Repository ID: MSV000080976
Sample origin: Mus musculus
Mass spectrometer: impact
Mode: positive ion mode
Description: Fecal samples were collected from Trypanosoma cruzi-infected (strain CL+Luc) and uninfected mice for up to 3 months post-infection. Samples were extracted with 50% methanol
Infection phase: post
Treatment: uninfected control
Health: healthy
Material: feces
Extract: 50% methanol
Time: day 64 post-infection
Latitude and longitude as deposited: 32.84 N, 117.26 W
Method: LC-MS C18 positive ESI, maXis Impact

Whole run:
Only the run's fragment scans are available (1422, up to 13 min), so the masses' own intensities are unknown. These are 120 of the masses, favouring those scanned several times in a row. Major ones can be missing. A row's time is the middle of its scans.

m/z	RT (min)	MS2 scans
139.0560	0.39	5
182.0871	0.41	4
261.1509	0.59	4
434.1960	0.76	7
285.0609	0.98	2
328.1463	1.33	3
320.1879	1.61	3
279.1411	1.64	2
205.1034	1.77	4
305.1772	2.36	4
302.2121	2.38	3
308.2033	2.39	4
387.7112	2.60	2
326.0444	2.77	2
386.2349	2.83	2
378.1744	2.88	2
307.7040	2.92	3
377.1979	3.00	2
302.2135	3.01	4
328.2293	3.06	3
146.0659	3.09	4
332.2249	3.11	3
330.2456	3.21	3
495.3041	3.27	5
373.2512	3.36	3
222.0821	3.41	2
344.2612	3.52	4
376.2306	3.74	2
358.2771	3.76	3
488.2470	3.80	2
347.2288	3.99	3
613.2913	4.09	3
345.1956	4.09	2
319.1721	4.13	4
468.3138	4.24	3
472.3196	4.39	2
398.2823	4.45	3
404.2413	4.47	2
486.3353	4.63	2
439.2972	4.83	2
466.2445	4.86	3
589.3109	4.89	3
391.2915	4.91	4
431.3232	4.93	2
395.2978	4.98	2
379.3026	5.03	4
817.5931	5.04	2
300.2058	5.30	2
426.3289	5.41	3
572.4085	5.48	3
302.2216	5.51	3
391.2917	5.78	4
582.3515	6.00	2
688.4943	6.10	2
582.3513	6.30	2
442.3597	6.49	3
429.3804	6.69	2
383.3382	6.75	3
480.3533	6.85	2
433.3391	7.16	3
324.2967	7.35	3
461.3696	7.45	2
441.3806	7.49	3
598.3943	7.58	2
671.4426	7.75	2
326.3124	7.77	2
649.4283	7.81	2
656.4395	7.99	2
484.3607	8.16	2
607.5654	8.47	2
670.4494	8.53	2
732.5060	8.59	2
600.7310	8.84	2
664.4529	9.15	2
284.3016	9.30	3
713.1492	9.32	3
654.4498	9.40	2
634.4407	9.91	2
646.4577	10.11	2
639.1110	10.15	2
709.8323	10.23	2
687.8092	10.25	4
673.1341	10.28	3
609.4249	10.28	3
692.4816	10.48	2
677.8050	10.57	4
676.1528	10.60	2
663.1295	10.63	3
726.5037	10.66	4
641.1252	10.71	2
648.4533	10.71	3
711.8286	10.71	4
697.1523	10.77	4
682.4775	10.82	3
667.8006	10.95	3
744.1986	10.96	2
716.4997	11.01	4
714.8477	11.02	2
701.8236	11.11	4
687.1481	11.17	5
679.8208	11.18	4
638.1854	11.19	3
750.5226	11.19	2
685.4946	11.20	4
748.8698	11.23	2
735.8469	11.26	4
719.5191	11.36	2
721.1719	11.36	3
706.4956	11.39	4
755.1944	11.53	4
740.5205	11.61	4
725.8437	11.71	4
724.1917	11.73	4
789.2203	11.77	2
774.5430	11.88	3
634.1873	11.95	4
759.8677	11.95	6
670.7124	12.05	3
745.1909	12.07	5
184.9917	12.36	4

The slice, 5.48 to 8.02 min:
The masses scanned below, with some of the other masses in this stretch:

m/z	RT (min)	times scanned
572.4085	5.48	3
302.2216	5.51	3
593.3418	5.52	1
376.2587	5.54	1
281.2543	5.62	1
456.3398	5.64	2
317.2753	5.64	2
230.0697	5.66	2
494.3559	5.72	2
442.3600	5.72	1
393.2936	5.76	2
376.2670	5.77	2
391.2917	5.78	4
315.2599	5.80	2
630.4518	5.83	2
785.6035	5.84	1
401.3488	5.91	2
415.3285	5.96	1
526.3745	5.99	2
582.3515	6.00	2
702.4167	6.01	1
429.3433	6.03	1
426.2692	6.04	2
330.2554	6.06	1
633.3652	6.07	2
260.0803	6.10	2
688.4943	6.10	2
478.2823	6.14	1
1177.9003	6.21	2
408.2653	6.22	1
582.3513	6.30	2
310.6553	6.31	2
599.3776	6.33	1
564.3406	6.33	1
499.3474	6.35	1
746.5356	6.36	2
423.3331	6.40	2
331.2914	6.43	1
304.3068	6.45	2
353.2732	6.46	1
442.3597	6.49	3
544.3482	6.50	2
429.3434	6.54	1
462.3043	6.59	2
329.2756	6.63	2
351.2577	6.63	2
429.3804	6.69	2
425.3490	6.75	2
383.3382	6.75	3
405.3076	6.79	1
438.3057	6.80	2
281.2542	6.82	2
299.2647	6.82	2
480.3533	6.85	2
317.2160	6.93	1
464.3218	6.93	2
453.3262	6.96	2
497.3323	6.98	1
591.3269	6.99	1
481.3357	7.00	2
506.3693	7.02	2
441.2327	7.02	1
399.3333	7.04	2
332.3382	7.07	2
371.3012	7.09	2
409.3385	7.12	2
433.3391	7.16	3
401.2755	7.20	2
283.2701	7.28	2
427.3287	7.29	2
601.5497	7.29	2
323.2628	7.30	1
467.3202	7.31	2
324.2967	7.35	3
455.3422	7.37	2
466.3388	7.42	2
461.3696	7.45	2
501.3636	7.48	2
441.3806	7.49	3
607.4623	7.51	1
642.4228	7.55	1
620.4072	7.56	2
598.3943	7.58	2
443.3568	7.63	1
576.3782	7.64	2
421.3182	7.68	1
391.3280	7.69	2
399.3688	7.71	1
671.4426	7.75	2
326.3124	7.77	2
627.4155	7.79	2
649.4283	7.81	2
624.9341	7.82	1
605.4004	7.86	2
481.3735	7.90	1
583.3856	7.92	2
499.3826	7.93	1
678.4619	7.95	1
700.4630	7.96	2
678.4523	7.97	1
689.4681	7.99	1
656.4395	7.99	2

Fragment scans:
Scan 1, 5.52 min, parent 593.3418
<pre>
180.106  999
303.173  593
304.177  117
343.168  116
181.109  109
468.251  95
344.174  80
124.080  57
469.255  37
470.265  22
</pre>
Composition C33H45N4O6+; not identified further.

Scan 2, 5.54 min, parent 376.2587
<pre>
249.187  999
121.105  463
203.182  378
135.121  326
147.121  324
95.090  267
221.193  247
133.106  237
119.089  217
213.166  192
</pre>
Best ion formula, uncertain: C21H34N3O3+. A better scan would help confirm this. Some main peaks are unassigned, so the spectrum may be mixed.

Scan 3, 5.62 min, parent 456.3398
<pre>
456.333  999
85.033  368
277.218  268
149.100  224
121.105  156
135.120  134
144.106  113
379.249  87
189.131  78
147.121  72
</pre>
Best ion formula, uncertain: C25H46NO6+.

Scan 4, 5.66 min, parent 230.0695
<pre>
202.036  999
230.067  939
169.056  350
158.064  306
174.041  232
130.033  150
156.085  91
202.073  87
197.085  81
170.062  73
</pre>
Formula candidates: C10H16NOS2+ 0.22.

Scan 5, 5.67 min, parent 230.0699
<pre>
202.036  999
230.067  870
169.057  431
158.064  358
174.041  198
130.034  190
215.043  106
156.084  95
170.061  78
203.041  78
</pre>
Formula candidates: C10H16NOS2+ 0.37.

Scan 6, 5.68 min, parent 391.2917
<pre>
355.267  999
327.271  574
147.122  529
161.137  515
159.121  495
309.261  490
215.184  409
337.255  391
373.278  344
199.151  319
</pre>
Formula candidates: C21H43O4S+ 0.16.

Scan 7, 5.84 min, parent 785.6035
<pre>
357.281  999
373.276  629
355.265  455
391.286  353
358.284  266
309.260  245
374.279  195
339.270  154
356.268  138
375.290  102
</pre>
Best ion formula, uncertain: C48H81O8+. Estimated probability 0.58.
Assigned peaks: m/z 309.260 C23H33+ | m/z 339.270 C24H35O+ | m/z 355.265 C24H35O2+ | m/z 357.281 C24H37O2+ | m/z 373.276 C24H37O3+ | m/z 375.290 C24H39O3+ | m/z 391.286 C24H39O4+

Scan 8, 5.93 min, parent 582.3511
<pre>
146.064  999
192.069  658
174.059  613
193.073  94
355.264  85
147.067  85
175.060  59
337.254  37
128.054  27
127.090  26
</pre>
Best ion formula, uncertain: C34H48NO7+. A better scan would help confirm this. Some main peaks are unassigned, so the spectrum may be mixed.

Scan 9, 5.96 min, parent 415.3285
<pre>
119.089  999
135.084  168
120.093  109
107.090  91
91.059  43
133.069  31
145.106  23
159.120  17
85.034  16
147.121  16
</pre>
Formula candidates: C24H47O3S+ 0.12.

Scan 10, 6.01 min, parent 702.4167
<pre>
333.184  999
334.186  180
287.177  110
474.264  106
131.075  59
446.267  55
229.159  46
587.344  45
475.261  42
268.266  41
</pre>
Formula candidates: C39H61NO8P+ 0.08.

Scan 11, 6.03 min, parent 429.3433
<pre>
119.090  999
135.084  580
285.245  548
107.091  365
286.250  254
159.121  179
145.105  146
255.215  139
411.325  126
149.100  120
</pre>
Formula candidates: C25H49O3S+ 0.09.

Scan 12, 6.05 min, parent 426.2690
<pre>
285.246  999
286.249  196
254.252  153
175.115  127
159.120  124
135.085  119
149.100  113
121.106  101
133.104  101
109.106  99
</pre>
Best ion formula, uncertain: C26H36NO4+. A better scan would help confirm this.

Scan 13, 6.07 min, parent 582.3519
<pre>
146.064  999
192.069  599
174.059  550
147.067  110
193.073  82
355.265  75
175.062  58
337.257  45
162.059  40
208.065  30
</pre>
Formula candidates: C31H52NO7S+ 0.09.

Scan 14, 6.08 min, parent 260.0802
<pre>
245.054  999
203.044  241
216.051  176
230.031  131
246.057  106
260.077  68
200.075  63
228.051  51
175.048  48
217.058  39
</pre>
Formula candidates: C11H18NO2S2+ 0.19.

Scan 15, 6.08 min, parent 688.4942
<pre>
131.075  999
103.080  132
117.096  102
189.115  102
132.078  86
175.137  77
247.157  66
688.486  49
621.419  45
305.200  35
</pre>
Best ion formula, uncertain: C33H70NO13+. A better scan would help confirm this. Estimated probability 0.75.
Assigned peaks: m/z 247.157 C12H23O5+ | m/z 621.419 C32H61O11+ | m/z 688.486 precursor

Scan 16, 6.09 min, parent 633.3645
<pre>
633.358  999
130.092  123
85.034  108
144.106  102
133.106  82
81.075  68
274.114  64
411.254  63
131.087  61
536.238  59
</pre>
Unassigned.

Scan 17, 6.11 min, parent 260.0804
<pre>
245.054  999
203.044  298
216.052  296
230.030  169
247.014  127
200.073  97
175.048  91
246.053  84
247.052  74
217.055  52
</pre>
Formula candidates: C11H18NO2S2+ 0.17.

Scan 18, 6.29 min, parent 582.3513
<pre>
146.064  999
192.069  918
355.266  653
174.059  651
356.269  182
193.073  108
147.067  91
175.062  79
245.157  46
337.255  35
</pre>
Best ion formula, uncertain: C34H48NO7+. A better scan would help confirm this. Some main peaks are unassigned, so the spectrum may be mixed.

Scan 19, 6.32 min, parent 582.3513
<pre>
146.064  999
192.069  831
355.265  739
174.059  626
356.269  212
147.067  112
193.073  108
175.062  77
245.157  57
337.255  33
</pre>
Best ion formula, uncertain: C30H50N3O6S+. The selected precursor is its M+2 isotope peak. Estimated probability 0.61.

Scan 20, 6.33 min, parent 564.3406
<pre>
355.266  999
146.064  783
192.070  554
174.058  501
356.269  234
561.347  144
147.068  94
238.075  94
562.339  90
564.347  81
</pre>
Best ion formula, uncertain: C34H46NO6+. A better scan would help confirm this. Some main peaks are unassigned, so the spectrum may be mixed.

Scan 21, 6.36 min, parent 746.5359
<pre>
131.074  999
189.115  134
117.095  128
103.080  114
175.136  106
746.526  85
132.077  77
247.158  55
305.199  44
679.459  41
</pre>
Best ion formula, uncertain: C36H76NO14+. Estimated probability 0.83.
Assigned peaks: m/z 305.199 C15H29O6+ | m/z 746.526 precursor

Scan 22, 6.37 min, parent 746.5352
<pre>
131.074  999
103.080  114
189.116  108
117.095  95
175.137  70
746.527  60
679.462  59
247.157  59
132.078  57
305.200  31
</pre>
Best ion formula, uncertain: C36H76NO14+. Estimated probability 0.83.
Assigned peaks: m/z 247.157 C12H23O5+ | m/z 679.462 C35H67O12+ | m/z 746.527 precursor

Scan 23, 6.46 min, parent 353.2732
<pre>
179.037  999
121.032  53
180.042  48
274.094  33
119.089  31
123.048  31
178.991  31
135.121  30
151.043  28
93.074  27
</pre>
Best ion formula, uncertain: C21H37O4+. A better scan would help confirm this. Some main peaks are unassigned, so the spectrum may be mixed.

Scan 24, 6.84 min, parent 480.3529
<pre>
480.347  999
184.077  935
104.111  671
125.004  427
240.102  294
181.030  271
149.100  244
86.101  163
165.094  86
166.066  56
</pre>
Ion C24H51NO6P+, likely [M+H]+ of C24H50NO6P; structure open.

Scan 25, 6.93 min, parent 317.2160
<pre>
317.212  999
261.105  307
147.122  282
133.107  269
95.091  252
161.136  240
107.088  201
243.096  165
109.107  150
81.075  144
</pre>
Best ion formula, uncertain: C20H29O3+. Some main peaks are unassigned, so the spectrum may be mixed.

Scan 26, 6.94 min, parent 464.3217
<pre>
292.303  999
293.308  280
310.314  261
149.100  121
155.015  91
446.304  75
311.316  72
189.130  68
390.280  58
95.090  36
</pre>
Formula candidates: C30H42NO3+ 0.09.

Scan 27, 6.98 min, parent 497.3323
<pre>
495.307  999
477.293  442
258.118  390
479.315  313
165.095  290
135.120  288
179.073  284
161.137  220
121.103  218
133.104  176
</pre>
Unknown.

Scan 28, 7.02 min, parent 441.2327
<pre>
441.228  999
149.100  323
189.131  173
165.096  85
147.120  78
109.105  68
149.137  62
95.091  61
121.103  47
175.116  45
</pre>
Formula candidates: C23H37O6S+ 0.24.

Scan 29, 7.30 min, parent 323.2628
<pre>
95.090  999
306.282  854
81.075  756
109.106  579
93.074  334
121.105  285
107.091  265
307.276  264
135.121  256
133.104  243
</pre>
Best ion formula, uncertain: C20H35O3+. A better scan would help confirm this. Some main peaks are unassigned, so the spectrum may be mixed.

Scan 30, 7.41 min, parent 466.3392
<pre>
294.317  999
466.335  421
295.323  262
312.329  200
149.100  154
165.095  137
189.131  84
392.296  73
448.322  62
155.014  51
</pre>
Formula candidates: C27H48NO3S+ 0.14.

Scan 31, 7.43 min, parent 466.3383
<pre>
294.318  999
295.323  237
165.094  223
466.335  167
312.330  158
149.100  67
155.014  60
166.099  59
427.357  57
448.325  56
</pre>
Formula candidates: C27H48NO3S+ 0.63. Top candidate: [M+H]+ of C27H47NO3S. If C27H48NO3S+: assigned product ions: 448.325 C27H46NO2S+, 312.330 C20H42NO+, 294.318 C20H40N+, 165.094 C7H17O2S+, 149.100 C7H17OS+.

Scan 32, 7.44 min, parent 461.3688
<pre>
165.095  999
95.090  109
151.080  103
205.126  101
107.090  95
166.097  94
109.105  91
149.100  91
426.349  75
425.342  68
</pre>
Best ion formula, uncertain: C29H49O4+. A better scan would help confirm this. Some main peaks are unassigned, so the spectrum may be mixed.

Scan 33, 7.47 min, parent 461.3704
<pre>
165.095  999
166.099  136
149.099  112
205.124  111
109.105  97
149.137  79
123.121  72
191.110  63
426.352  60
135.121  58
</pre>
Best ion formula, uncertain: C28H49N2O3+. Some main peaks are unassigned, so the spectrum may be mixed.

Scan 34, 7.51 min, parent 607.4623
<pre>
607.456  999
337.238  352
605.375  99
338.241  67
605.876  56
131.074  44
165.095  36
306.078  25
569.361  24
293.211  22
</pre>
Best ion formula, uncertain: C34H64NaO7+.

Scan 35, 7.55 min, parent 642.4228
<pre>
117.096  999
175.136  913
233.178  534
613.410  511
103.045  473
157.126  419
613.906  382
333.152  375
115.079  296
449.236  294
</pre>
Unassigned.

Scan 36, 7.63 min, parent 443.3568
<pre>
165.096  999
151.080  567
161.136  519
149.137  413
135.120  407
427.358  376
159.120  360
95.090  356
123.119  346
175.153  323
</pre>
Formula candidates: C26H51O3S+ 0.09.

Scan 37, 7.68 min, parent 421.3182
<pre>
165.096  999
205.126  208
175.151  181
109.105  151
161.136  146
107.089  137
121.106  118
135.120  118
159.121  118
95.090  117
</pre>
No confident match or formula.

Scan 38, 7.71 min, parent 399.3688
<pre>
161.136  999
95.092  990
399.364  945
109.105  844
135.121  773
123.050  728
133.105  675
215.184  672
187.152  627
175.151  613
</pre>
Unknown.

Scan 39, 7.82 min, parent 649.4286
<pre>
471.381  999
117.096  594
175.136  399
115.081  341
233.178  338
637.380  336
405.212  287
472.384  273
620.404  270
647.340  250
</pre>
Not annotated.

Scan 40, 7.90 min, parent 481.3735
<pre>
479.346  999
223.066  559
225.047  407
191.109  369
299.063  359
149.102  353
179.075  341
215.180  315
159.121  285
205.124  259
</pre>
Reads as siloxane background ion. A better scan would help confirm this. Estimated probability 0.93.

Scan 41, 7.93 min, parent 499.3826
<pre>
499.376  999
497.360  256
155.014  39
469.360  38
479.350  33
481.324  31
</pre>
Best ion formula, uncertain: C30H52NaO4+. A better scan would help confirm this.

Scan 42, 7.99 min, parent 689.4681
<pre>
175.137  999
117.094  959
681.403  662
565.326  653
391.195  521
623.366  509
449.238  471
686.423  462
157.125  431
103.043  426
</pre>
Unassigned.

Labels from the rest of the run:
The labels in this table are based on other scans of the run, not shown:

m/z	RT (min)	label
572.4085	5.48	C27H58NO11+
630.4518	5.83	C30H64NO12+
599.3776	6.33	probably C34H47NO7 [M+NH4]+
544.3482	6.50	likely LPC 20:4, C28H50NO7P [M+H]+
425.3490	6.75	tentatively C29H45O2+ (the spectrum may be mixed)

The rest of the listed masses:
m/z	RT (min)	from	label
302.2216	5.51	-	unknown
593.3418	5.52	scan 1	probably C33H45N4O6+
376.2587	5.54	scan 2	tentatively C21H34N3O3+ (the spectrum may be mixed)
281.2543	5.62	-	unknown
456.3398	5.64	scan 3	tentatively C25H46NO6+
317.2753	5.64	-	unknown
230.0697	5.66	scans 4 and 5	unknown
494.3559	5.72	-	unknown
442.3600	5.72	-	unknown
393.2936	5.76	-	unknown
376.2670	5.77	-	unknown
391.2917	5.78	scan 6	unknown
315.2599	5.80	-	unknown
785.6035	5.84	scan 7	tentatively C48H81O8+
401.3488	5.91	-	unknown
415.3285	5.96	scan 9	unknown
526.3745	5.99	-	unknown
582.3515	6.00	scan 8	tentatively C34H48NO7+ (the spectrum may be mixed)
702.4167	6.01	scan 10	unknown
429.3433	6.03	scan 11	unknown
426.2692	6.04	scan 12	tentatively C26H36NO4+
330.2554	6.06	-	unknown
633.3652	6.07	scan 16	unknown
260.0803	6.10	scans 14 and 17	unknown
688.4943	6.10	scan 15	tentatively C33H70NO13+
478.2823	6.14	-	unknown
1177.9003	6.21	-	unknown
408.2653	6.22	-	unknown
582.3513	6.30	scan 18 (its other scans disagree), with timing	probably [M+H]+ of the molecule that gives 599.3776 (C34H47NO7)
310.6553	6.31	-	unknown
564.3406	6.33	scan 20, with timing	probably [M+H-H2O]+ of the molecule that gives 599.3776 (C34H47NO7)
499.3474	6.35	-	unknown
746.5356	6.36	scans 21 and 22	tentatively C36H76NO14+
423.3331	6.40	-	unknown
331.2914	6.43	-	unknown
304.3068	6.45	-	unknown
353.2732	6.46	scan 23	tentatively C21H37O4+ (the spectrum may be mixed)
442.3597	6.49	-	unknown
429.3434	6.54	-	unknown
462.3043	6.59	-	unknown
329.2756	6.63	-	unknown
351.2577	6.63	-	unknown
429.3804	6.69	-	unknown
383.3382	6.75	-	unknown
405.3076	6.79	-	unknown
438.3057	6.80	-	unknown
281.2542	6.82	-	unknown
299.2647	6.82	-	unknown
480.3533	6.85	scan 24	probably C24H50NO6P [M+H]+
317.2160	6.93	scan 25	tentatively C20H29O3+ (the spectrum may be mixed)
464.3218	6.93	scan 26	unknown
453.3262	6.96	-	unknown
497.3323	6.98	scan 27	unknown
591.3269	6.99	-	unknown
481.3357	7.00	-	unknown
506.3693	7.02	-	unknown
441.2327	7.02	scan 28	unknown
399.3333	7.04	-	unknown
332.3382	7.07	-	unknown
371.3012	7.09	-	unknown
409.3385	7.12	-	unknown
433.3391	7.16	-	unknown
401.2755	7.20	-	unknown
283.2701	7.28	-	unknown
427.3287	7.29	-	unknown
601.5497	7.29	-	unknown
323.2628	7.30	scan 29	tentatively C20H35O3+ (the spectrum may be mixed)
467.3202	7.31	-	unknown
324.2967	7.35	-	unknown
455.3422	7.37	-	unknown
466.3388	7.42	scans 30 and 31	unknown
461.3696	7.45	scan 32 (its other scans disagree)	tentatively C29H49O4+ (the spectrum may be mixed)
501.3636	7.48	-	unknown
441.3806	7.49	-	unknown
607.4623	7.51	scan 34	tentatively C34H64NaO7+
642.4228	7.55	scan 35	unknown
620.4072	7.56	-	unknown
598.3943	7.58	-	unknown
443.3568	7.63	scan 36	unknown
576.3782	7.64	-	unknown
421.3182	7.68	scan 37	unknown
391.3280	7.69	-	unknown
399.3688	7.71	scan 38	unknown
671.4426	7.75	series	likely a PEG-type polymer or detergent, in a series with steps of C2H4O
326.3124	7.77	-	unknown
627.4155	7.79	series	likely a PEG-type polymer or detergent, in a series with steps of C2H4O
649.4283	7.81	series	likely a PEG-type polymer or detergent, in a series with steps of C2H4O
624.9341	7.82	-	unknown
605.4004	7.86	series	likely a PEG-type polymer or detergent, in a series with steps of C2H4O
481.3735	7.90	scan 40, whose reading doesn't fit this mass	unknown
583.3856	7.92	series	likely a PEG-type polymer or detergent, in a series with steps of C2H4O
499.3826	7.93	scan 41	tentatively C30H52NaO4+
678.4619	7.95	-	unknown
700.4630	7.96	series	likely a PEG-type polymer or detergent, in a series with steps of C2H4O
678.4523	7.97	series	likely a PEG-type polymer or detergent, in a series with steps of C2H4O
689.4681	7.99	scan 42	unknown
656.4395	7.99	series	likely a PEG-type polymer or detergent, in a series with steps of C2H4O

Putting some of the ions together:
- At 6.33 min, 3 masses probably come from one molecule, C34H47NO7: 599.3776 [M+NH4]+, 582.3513 [M+H]+ and 564.3406 [M+H-H2O]+.